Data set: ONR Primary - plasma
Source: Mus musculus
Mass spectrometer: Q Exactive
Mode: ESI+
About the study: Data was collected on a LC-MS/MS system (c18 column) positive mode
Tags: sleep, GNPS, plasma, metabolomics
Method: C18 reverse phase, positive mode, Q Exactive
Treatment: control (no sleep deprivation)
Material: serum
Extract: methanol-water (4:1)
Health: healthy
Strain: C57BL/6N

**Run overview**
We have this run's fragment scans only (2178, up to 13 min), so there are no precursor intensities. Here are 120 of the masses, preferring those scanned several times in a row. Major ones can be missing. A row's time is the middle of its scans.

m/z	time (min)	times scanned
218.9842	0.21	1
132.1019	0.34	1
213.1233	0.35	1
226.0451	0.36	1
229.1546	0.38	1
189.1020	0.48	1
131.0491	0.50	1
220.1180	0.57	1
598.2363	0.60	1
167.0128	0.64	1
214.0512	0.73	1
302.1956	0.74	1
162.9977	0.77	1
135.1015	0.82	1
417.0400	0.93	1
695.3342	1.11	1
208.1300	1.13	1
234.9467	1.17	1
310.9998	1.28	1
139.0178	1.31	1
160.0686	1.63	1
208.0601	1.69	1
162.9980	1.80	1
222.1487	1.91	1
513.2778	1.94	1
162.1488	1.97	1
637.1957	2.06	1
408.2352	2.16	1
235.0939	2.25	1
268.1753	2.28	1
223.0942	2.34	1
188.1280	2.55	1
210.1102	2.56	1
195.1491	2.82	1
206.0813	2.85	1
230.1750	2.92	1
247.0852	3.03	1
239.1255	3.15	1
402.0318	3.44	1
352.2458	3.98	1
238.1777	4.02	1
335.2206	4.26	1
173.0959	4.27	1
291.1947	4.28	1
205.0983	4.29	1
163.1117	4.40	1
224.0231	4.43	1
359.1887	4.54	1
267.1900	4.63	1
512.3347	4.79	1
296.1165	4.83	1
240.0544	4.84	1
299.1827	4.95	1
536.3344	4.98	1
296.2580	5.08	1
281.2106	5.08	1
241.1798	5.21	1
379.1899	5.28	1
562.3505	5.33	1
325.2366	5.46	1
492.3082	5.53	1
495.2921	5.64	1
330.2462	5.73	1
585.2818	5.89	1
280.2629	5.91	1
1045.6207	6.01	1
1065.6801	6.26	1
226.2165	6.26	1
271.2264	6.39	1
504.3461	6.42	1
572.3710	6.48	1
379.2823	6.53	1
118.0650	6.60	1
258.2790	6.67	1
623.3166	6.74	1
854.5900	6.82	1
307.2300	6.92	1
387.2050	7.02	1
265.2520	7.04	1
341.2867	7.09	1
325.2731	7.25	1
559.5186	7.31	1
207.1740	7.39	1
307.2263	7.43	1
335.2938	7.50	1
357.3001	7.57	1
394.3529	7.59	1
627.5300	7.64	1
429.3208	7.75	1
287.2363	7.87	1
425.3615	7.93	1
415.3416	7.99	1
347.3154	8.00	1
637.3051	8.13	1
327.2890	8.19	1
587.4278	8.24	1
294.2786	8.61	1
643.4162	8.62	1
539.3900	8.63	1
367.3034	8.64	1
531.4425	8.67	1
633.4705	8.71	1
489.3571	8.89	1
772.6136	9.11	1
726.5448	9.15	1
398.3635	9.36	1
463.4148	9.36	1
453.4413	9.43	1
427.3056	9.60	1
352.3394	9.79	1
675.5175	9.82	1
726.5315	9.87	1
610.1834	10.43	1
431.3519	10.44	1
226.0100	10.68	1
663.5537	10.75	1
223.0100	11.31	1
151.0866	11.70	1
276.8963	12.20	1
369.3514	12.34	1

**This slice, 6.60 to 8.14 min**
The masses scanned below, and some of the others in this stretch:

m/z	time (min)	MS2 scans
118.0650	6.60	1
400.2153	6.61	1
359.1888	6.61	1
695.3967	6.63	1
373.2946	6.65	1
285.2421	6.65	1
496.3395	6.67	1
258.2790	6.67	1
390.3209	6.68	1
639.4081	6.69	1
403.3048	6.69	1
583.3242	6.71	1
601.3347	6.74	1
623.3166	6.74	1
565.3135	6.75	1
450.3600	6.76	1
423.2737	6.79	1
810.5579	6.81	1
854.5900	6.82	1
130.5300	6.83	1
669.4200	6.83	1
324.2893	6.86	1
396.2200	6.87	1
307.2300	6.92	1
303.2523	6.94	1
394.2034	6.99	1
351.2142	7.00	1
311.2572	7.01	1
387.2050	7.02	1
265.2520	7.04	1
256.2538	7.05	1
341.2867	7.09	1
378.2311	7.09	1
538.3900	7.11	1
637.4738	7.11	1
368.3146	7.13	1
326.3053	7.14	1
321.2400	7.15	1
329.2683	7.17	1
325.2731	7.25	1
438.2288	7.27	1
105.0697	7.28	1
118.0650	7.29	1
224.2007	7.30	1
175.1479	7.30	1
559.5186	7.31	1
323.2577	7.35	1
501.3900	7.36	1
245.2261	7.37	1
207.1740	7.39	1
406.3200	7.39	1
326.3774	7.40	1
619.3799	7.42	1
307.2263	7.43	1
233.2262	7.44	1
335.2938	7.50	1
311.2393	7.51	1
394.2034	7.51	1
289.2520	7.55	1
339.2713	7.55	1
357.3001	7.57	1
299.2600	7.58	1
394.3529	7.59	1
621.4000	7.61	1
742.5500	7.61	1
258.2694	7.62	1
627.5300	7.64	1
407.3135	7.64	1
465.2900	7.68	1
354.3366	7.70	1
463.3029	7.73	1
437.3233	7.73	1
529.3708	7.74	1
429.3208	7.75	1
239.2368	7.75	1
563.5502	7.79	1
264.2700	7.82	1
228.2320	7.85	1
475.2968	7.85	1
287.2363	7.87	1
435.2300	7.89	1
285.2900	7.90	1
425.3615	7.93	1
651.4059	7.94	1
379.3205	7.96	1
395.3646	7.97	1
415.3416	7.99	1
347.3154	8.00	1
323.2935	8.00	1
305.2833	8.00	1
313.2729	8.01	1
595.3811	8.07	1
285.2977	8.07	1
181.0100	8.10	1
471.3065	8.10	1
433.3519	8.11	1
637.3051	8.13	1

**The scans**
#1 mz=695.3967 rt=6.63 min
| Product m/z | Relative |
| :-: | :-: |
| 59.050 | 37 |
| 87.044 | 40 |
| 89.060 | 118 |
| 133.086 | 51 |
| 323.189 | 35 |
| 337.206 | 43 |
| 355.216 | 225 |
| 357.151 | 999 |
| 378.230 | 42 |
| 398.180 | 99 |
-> Small ions: 133.086 C6H13O3+, 89.060 C4H9O2+.

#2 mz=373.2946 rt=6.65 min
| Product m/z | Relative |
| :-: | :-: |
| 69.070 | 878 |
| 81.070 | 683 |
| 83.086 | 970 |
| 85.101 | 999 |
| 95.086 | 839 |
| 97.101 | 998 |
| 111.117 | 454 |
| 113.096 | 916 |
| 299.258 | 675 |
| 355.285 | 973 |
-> A weak lead: MG 18:1;O, C21H40O5, [M+H]+.
Fragment ions: 355.285 = C21H39O4+ loss of H2O; 299.258 = C18H35O3+ loss of C3H6O2; 113.096 = C7H13O+; 111.117 = C8H15+; 97.101 = C7H13+; 95.086 = C7H11+; 85.101 = C6H13+; 83.086 = C6H11+; 81.070 = C6H9+; 69.070 = C5H9+

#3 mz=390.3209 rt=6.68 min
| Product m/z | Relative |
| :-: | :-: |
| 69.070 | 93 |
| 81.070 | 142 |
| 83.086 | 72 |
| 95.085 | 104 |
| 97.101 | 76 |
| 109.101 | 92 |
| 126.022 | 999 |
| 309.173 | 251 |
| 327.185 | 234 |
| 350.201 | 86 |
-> Elutes with scan 2, and together they fit one molecule, C21H40O5, as [M+H]+ there and [M+NH4]+ here. So this ion is probably C21H44NO5+.

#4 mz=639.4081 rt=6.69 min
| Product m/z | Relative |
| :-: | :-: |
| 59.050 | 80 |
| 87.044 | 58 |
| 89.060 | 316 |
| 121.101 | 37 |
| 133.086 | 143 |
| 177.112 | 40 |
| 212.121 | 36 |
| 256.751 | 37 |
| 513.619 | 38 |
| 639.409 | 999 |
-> [M+Na]+ of C33H60O10; probably Nonoxynol-9, CCCCCCCCCc1ccc(OCCOCCOCCOCCOCCOCCOCCOCCOCCO)cc1 or a near isomer. This ion alone may not settle the call.
Fragment ions: 639.409 = C33H60NaO10+ (precursor); 177.112 = C8H17O4+; 133.086 = C6H13O3+; 121.101 = C9H13+; 89.060 = C4H9O2+; 87.044 = C4H7O2+; 59.050 = C3H7O+

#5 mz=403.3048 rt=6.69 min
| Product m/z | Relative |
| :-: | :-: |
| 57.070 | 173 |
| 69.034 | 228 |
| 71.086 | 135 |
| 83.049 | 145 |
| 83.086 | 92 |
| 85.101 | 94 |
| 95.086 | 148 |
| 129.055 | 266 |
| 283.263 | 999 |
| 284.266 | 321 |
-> Ion C22H43O6+, likely [M+H]+ of C22H42O6; structure open.
Fragment ions: 283.263 = C18H35O2+ loss of C4H8O4; 129.055 = C6H9O3+; 95.086 = C7H11+; 85.101 = C6H13+; 83.086 = C6H11+; 83.049 = C5H7O+; 71.086 = C5H11+; 69.034 = C4H5O+; 57.070 = C4H9+
Structure candidates for C22H42O6 [M+H]+, most likely first: Span 40, CCCCCCCCCCCCCCCC(=O)OCC(O)C1OCC(O)C1O 11%; something else 89%

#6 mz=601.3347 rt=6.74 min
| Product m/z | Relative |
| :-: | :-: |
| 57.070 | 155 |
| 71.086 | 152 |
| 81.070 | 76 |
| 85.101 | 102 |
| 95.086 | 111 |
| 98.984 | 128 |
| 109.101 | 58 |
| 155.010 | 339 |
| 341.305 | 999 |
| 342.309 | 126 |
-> Likely the lipid LPI 18:0 (C27H53O12P, [M+H]+).
Fragment ions: 341.305 = C21H41O3+; 155.010 = C3H8O5P+; 109.101 = C8H13+; 98.984 = H4O4P+; 95.086 = C7H11+; 85.101 = C6H13+; 81.070 = C6H9+; 71.086 = C5H11+; 57.070 = C4H9+

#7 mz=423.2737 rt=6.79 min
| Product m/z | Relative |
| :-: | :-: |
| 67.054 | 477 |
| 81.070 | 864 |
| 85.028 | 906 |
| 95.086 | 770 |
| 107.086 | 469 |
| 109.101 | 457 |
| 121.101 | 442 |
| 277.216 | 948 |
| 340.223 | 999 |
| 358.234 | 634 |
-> Ion formula probably C24H39O6+.
Fragment ions: 340.223 = C19H32O5+•; 277.216 = C18H29O2+ loss of C6H10O4; 121.101 = C9H13+; 109.101 = C8H13+; 107.086 = C8H11+; 95.086 = C7H11+; 85.028 = C4H5O2+; 81.070 = C6H9+; 67.054 = C5H7+

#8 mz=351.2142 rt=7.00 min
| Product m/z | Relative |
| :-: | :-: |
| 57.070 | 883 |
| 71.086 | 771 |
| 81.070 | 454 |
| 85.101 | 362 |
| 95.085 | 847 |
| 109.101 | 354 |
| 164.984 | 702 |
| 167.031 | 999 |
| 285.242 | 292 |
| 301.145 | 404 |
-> Ion C18H32NaO5+, likely [M+Na]+ of C18H32O5; structure open. This ion alone may not settle the call.
Fragment ions: 167.031 = C6H8NaO4+ loss of C12H24O; 109.101 = C8H13+; 95.085 = C7H11+; 85.101 = C6H13+; 81.070 = C6H9+; 71.086 = C5H11+; 57.070 = C4H9+

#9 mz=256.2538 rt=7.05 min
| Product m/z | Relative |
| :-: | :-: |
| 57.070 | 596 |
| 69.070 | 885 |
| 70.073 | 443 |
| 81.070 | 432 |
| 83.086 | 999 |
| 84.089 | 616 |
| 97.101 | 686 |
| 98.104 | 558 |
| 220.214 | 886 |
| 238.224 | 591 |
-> Unknown.

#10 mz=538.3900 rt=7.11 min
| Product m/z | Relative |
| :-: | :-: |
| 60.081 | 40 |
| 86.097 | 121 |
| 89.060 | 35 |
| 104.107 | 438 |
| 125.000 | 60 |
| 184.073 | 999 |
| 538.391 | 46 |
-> A weak lead: LPC 19:0, C27H56NO7P, [M+H]+.
Fragment ions: 538.391 = C27H57NO7P+ (precursor); 184.073 = C5H15NO4P+; 125.000 = C2H6O4P+; 104.107 = C5H14NO+; 86.097 = C5H12N+; 60.081 = C3H10N+

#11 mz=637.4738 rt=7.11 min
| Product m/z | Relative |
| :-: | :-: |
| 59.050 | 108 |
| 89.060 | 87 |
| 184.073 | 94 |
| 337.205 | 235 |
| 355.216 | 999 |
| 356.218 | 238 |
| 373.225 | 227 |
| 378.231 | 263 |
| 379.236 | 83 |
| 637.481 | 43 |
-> Small ions: 89.060 C4H9O2+, 59.050 C3H7O+.

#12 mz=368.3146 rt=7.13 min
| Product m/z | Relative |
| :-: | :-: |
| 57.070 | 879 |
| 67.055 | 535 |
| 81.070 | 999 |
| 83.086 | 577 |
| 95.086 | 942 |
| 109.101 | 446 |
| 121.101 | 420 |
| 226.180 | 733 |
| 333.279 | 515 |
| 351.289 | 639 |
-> Ion C22H42NO3+, likely [M+H]+ of C22H41NO3; structure open.
Fragment ions: 351.289 = C22H39O3+ loss of NH3; 333.279 = C22H37O2+ loss of H2O + NH3; 226.180 = C13H24NO2+ loss of C9H18O; 121.101 = C9H13+; 109.101 = C8H13+; 95.086 = C7H11+; 83.086 = C6H11+; 81.070 = C6H9+; 67.055 = C5H7+; 57.070 = C4H9+

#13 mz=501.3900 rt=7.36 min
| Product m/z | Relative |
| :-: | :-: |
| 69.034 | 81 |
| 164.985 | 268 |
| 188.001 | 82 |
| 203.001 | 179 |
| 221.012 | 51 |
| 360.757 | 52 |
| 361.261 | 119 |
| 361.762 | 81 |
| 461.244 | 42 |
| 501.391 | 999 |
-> Small ions: 69.034 C4H5O+.

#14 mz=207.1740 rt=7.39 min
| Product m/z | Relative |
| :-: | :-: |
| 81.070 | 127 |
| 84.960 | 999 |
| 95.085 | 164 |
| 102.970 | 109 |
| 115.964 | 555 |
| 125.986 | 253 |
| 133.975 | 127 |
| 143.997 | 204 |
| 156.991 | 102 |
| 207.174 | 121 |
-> The ion is C14H23O+. This ion alone may not settle the call. Much of the strong signal is not assigned to this ion.

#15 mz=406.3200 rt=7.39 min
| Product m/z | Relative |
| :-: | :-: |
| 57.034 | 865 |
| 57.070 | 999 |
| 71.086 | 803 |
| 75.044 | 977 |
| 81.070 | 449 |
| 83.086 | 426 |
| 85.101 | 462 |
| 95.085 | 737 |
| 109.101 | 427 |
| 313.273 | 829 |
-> Small ions: 109.101 C8H13+, 95.085 C7H11+, 85.101 C6H13+, 83.086 C6H11+, 81.070 C6H9+, 75.044 C3H7O2+, 71.086 C5H11+, 57.070 C4H9+, 57.034 C3H5O+.

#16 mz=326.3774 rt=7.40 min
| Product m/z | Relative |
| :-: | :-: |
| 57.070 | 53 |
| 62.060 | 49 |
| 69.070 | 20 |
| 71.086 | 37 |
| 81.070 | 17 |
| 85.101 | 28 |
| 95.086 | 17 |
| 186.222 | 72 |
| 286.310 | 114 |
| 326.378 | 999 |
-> Small ions: 95.086 C7H11+, 85.101 C6H13+, 81.070 C6H9+, 71.086 C5H11+, 69.070 C5H9+, 62.060 C2H8NO+, 57.070 C4H9+.

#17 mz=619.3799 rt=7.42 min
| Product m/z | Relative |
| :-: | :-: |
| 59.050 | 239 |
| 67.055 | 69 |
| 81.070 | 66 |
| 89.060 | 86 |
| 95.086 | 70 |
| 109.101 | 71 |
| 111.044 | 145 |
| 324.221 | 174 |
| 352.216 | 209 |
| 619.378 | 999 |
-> Small ions: 111.044 C6H7O2+, 109.101 C8H13+, 95.086 C7H11+, 89.060 C4H9O2+, 81.070 C6H9+, 67.055 C5H7+, 59.050 C3H7O+. Possible markers: 89.060 (polyethylene glycol unit).

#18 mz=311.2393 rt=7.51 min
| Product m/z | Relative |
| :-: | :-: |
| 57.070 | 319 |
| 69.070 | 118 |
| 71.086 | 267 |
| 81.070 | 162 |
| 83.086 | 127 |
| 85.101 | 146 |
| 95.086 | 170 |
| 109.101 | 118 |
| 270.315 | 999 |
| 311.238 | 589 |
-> Small ions: 109.101 C8H13+, 95.086 C7H11+, 85.101 C6H13+, 83.086 C6H11+, 81.070 C6H9+, 71.086 C5H11+, 69.070 C5H9+, 57.070 C4H9+.

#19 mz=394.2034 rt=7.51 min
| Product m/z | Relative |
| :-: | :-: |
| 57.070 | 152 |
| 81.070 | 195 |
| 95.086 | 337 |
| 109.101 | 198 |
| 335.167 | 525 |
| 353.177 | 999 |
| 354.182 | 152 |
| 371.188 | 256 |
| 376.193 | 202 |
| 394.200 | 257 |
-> Precursor loses H2O to 376.193. Small ions: 109.101 C8H13+, 95.086 C7H11+, 81.070 C6H9+, 57.070 C4H9+. Candidate ion formulas, none certain: C21H32NO4S+ 0.26.

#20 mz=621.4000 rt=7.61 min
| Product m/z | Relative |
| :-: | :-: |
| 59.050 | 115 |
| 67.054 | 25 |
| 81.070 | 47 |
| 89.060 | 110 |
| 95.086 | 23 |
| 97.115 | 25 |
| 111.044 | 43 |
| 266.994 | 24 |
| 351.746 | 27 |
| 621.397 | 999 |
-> Candidate ion formulas, none certain: C35H57O9+ 0.68. If right, neutral C35H56O9, [M+H]+. Assuming C35H57O9+: assigned product ions: 111.044 C6H7O2+, 95.086 C7H11+, 81.070 C6H9+, 67.054 C5H7+, 59.050 C3H7O+.

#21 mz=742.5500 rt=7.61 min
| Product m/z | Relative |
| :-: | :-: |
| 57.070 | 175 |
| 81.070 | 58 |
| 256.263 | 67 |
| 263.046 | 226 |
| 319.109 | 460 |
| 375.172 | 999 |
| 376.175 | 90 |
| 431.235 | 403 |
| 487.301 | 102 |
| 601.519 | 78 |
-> Small ions: 81.070 C6H9+, 57.070 C4H9+.

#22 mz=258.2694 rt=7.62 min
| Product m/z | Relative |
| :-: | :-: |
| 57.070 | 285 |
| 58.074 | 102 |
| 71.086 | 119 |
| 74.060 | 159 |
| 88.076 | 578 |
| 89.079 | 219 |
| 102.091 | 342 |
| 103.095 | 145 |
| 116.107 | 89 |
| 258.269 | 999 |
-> Small ions: 57.070 C4H9+.

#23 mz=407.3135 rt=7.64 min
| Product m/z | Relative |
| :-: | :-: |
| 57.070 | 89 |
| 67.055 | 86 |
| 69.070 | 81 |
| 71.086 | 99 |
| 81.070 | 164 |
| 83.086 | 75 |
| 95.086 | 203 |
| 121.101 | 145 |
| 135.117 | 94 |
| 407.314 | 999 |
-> Small ions: 135.117 C10H15+, 121.101 C9H13+, 95.086 C7H11+, 83.086 C6H11+, 81.070 C6H9+, 71.086 C5H11+, 69.070 C5H9+, 67.055 C5H7+, 57.070 C4H9+.

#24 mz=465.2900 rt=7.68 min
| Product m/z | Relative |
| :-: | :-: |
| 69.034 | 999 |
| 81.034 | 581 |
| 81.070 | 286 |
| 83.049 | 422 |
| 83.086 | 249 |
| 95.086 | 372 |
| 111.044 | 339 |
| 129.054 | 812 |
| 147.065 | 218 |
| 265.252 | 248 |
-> Small ions: 129.054 C6H9O3+, 111.044 C6H7O2+, 95.086 C7H11+, 83.086 C6H11+, 83.049 C5H7O+, 81.070 C6H9+, 81.034 C5H5O+, 69.034 C4H5O+.

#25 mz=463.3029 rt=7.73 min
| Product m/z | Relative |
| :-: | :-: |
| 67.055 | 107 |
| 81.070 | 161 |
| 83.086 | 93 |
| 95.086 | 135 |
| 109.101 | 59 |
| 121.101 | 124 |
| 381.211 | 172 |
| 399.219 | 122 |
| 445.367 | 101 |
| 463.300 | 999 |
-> Small ions: 121.101 C9H13+, 109.101 C8H13+, 95.086 C7H11+, 83.086 C6H11+, 81.070 C6H9+, 67.055 C5H7+.

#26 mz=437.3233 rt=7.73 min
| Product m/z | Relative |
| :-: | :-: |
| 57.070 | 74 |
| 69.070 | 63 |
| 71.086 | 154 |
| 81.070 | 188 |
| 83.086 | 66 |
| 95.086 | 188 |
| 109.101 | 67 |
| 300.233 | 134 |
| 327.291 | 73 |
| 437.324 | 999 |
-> Small ions: 109.101 C8H13+, 95.086 C7H11+, 83.086 C6H11+, 81.070 C6H9+, 71.086 C5H11+, 69.070 C5H9+, 57.070 C4H9+. Candidate ion formulas, none certain: C30H45S+ 0.17.

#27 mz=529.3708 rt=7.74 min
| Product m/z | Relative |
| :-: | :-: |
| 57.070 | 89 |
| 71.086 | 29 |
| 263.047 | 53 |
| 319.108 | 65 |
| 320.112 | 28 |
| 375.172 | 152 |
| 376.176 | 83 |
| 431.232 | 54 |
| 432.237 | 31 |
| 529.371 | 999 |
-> Small ions: 71.086 C5H11+, 57.070 C4H9+.

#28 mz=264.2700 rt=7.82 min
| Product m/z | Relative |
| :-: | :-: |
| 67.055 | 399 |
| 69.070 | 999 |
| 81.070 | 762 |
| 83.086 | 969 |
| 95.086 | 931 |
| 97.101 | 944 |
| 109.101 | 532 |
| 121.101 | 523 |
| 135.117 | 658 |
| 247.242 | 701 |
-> Likely the lipid FA 18:1 amide (C18H35NO, [M+H-H2O]+).
Fragment ions: 247.242 = C18H31+ loss of NH3; 135.117 = C10H15+ loss of C8H19N; 121.101 = C9H13+ loss of C9H21N; 109.101 = C8H13+ loss of C10H21N; 97.101 = C7H13+ loss of C11H21N; 95.086 = C7H11+ loss of C11H23N; 83.086 = C6H11+ loss of C12H23N; 81.070 = C6H9+ loss of C12H25N; 69.070 = C5H9+ loss of C13H25N; 67.055 = C5H7+ loss of C13H27N

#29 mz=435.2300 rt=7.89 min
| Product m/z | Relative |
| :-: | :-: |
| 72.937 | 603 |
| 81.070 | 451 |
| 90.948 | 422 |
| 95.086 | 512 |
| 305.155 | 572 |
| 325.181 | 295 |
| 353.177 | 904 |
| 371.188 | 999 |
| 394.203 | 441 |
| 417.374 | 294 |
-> Small ions: 95.086 C7H11+, 81.070 C6H9+.

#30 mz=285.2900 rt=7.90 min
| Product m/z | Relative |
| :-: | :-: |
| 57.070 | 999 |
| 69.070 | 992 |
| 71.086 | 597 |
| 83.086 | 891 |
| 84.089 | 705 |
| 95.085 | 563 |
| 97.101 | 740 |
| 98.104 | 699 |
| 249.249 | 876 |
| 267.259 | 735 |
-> The ion is C17H37N2O+. A better scan would help confirm this.

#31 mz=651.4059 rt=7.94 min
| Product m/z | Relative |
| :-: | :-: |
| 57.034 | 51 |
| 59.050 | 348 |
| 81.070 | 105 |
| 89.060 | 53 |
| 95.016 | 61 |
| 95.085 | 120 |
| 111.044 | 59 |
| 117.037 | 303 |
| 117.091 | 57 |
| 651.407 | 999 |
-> Small ions: 117.091 C6H13O2+, 111.044 C6H7O2+, 95.085 C7H11+, 89.060 C4H9O2+, 81.070 C6H9+, 59.050 C3H7O+, 57.034 C3H5O+. Possible markers: 89.060 (polyethylene glycol unit).

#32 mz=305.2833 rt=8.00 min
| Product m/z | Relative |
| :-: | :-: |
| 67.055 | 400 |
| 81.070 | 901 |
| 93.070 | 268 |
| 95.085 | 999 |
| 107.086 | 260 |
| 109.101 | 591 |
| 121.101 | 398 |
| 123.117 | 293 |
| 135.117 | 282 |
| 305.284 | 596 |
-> The ion is C21H37O+.
Fragment ions: 305.284 = C21H37O+ (precursor); 135.117 = C10H15+ loss of C11H22O; 123.117 = C9H15+ loss of C12H22O; 121.101 = C9H13+ loss of C12H24O; 109.101 = C8H13+ loss of C13H24O; 107.086 = C8H11+ loss of C13H26O; 95.085 = C7H11+; 93.070 = C7H9+; 81.070 = C6H9+; 67.055 = C5H7+

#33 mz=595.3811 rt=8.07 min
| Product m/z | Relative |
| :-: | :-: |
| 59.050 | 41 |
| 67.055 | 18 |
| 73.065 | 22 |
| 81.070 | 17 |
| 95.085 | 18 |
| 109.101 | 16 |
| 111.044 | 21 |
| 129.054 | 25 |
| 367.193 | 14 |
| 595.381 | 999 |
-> Small ions: 111.044 C6H7O2+, 109.101 C8H13+, 95.085 C7H11+, 81.070 C6H9+, 73.065 C4H9O+, 67.055 C5H7+, 59.050 C3H7O+. Candidate ion formulas, none certain: C37H55O4S+ 0.11; C31H56NaO9+ 0.08.

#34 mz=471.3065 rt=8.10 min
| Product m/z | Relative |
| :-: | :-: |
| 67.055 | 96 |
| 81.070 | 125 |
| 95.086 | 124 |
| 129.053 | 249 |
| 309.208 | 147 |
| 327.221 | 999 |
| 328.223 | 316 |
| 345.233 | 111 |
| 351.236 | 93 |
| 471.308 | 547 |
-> Small ions: 95.086 C7H11+, 81.070 C6H9+, 67.055 C5H7+.

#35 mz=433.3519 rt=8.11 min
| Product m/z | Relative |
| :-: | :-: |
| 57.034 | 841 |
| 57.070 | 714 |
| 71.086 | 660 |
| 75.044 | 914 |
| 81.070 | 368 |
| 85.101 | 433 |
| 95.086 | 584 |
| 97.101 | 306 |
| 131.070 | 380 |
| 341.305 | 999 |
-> Tentatively 3-(2,3-Dihydroxypropoxy)-2-hydroxypropyl stearate, CCCCCCCCCCCCCCCCCC(=O)OCC(O)COCC(O)CO or a related isomer (C24H48O6, [M+H]+).
Fragment ions: 341.305 = C21H41O3+ loss of C3H8O3; 131.070 = C6H11O3+; 97.101 = C7H13+; 95.086 = C7H11+; 85.101 = C6H13+; 81.070 = C6H9+; 75.044 = C3H7O2+; 71.086 = C5H11+; 57.070 = C4H9+; 57.034 = C3H5O+

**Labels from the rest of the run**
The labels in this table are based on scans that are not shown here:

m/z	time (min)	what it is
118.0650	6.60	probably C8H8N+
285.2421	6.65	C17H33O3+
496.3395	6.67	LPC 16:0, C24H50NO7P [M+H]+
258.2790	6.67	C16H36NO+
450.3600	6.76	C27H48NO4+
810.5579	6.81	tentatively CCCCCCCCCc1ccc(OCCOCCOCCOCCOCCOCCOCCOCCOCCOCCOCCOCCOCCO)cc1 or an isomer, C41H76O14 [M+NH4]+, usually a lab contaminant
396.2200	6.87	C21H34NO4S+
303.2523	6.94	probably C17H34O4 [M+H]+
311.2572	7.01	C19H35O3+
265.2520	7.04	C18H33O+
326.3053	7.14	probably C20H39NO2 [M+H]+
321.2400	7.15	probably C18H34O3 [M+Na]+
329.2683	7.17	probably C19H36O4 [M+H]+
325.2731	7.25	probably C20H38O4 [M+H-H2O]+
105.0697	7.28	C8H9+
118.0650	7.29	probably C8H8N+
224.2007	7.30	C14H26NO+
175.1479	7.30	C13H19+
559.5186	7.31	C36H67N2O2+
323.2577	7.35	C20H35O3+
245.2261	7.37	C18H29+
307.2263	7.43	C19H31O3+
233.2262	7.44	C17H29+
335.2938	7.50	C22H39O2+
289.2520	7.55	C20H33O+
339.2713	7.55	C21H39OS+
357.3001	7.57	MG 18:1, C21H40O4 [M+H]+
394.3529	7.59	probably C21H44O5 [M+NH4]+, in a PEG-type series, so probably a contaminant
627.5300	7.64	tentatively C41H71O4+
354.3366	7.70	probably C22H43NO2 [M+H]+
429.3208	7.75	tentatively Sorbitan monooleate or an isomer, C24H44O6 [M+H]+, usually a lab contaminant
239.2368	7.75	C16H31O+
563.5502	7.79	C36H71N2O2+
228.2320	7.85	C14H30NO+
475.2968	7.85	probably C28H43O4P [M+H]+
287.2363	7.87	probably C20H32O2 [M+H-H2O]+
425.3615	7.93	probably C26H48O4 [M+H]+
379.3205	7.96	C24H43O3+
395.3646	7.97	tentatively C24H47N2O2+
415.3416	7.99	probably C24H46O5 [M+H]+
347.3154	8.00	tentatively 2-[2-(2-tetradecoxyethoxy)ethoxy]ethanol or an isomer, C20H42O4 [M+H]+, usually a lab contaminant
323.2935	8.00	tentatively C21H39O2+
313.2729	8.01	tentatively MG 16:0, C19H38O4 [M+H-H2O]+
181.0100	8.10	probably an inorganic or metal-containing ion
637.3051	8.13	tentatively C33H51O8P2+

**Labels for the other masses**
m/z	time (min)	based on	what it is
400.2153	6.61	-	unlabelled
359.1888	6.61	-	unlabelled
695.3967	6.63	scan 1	unlabelled
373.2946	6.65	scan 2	tentatively MG 18:1;O, C21H40O5 [M+H]+
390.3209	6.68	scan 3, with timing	probably [M+NH4]+ of the molecule that gives 373.2946 (tentatively MG 18:1;O)
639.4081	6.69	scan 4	likely Nonoxynol-9 or an isomer, C33H60O10 [M+Na]+, usually a lab contaminant
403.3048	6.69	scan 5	probably C22H42O6 [M+H]+
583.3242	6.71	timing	probably [M+H-H2O]+ of the molecule that gives 601.3347 (likely LPI 18:0)
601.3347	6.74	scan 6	likely LPI 18:0, C27H53O12P [M+H]+
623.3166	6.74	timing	probably [M+Na]+ of the molecule that gives 601.3347 (likely LPI 18:0)
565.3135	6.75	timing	probably [M+H-2H2O]+ of the molecule that gives 601.3347 (likely LPI 18:0)
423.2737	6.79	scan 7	tentatively C24H39O6+
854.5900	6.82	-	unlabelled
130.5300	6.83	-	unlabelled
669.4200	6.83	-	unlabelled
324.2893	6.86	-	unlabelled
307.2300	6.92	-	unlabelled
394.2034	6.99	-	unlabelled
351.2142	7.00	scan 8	probably C18H32O5 [M+Na]+
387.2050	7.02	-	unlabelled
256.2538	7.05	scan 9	unlabelled
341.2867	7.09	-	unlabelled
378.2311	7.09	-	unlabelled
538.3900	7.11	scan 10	tentatively LPC 19:0, C27H56NO7P [M+H]+
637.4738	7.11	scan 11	unlabelled
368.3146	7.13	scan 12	probably C22H41NO3 [M+H]+
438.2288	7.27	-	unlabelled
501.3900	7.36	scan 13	unlabelled
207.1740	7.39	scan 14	probably C14H23O+ (the spectrum may be mixed)
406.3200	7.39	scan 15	unlabelled
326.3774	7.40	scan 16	unlabelled
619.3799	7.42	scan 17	unlabelled
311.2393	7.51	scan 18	unlabelled
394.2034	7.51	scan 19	unlabelled
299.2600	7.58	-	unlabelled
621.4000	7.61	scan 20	unlabelled
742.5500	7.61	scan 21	unlabelled
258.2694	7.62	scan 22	unlabelled
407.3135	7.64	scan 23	unlabelled
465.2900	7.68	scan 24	unlabelled
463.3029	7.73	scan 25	unlabelled
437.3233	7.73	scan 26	unlabelled
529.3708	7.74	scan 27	unlabelled
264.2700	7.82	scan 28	likely FA 18:1 amide, C18H35NO [M+H-H2O]+, usually a lab contaminant
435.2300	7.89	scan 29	unlabelled
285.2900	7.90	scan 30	probably C17H37N2O+
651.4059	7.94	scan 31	unlabelled
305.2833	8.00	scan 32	C21H37O+
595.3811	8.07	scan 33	unlabelled
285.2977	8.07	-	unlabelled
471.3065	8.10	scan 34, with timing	probably [M+K]+ of the molecule that gives 433.3519 (C24H48O6), usually a lab contaminant
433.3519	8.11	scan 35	tentatively 3-(2,3-Dihydroxypropoxy)-2-hydroxypropyl stearate or an isomer, C24H48O6 [M+H]+, usually a lab contaminant

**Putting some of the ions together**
- At 6.65 min, 2 masses probably come from one molecule, tentatively MG 18:1;O (C21H40O5): 373.2946 [M+H]+ and 390.3209 [M+NH4]+.
- At 6.74 min, 4 masses probably come from one molecule, likely LPI 18:0 (C27H53O12P): 601.3347 [M+H]+, 623.3166 [M+Na]+, 583.3242 [M+H-H2O]+ and 565.3135 [M+H-2H2O]+.
- At 8.11 min, 2 masses probably come from one molecule, tentatively 3-(2,3-Dihydroxypropoxy)-2-hydroxypropyl stearate or an isomer (C24H48O6), usually a lab contaminant: 433.3519 [M+H]+ and 471.3065 [M+K]+.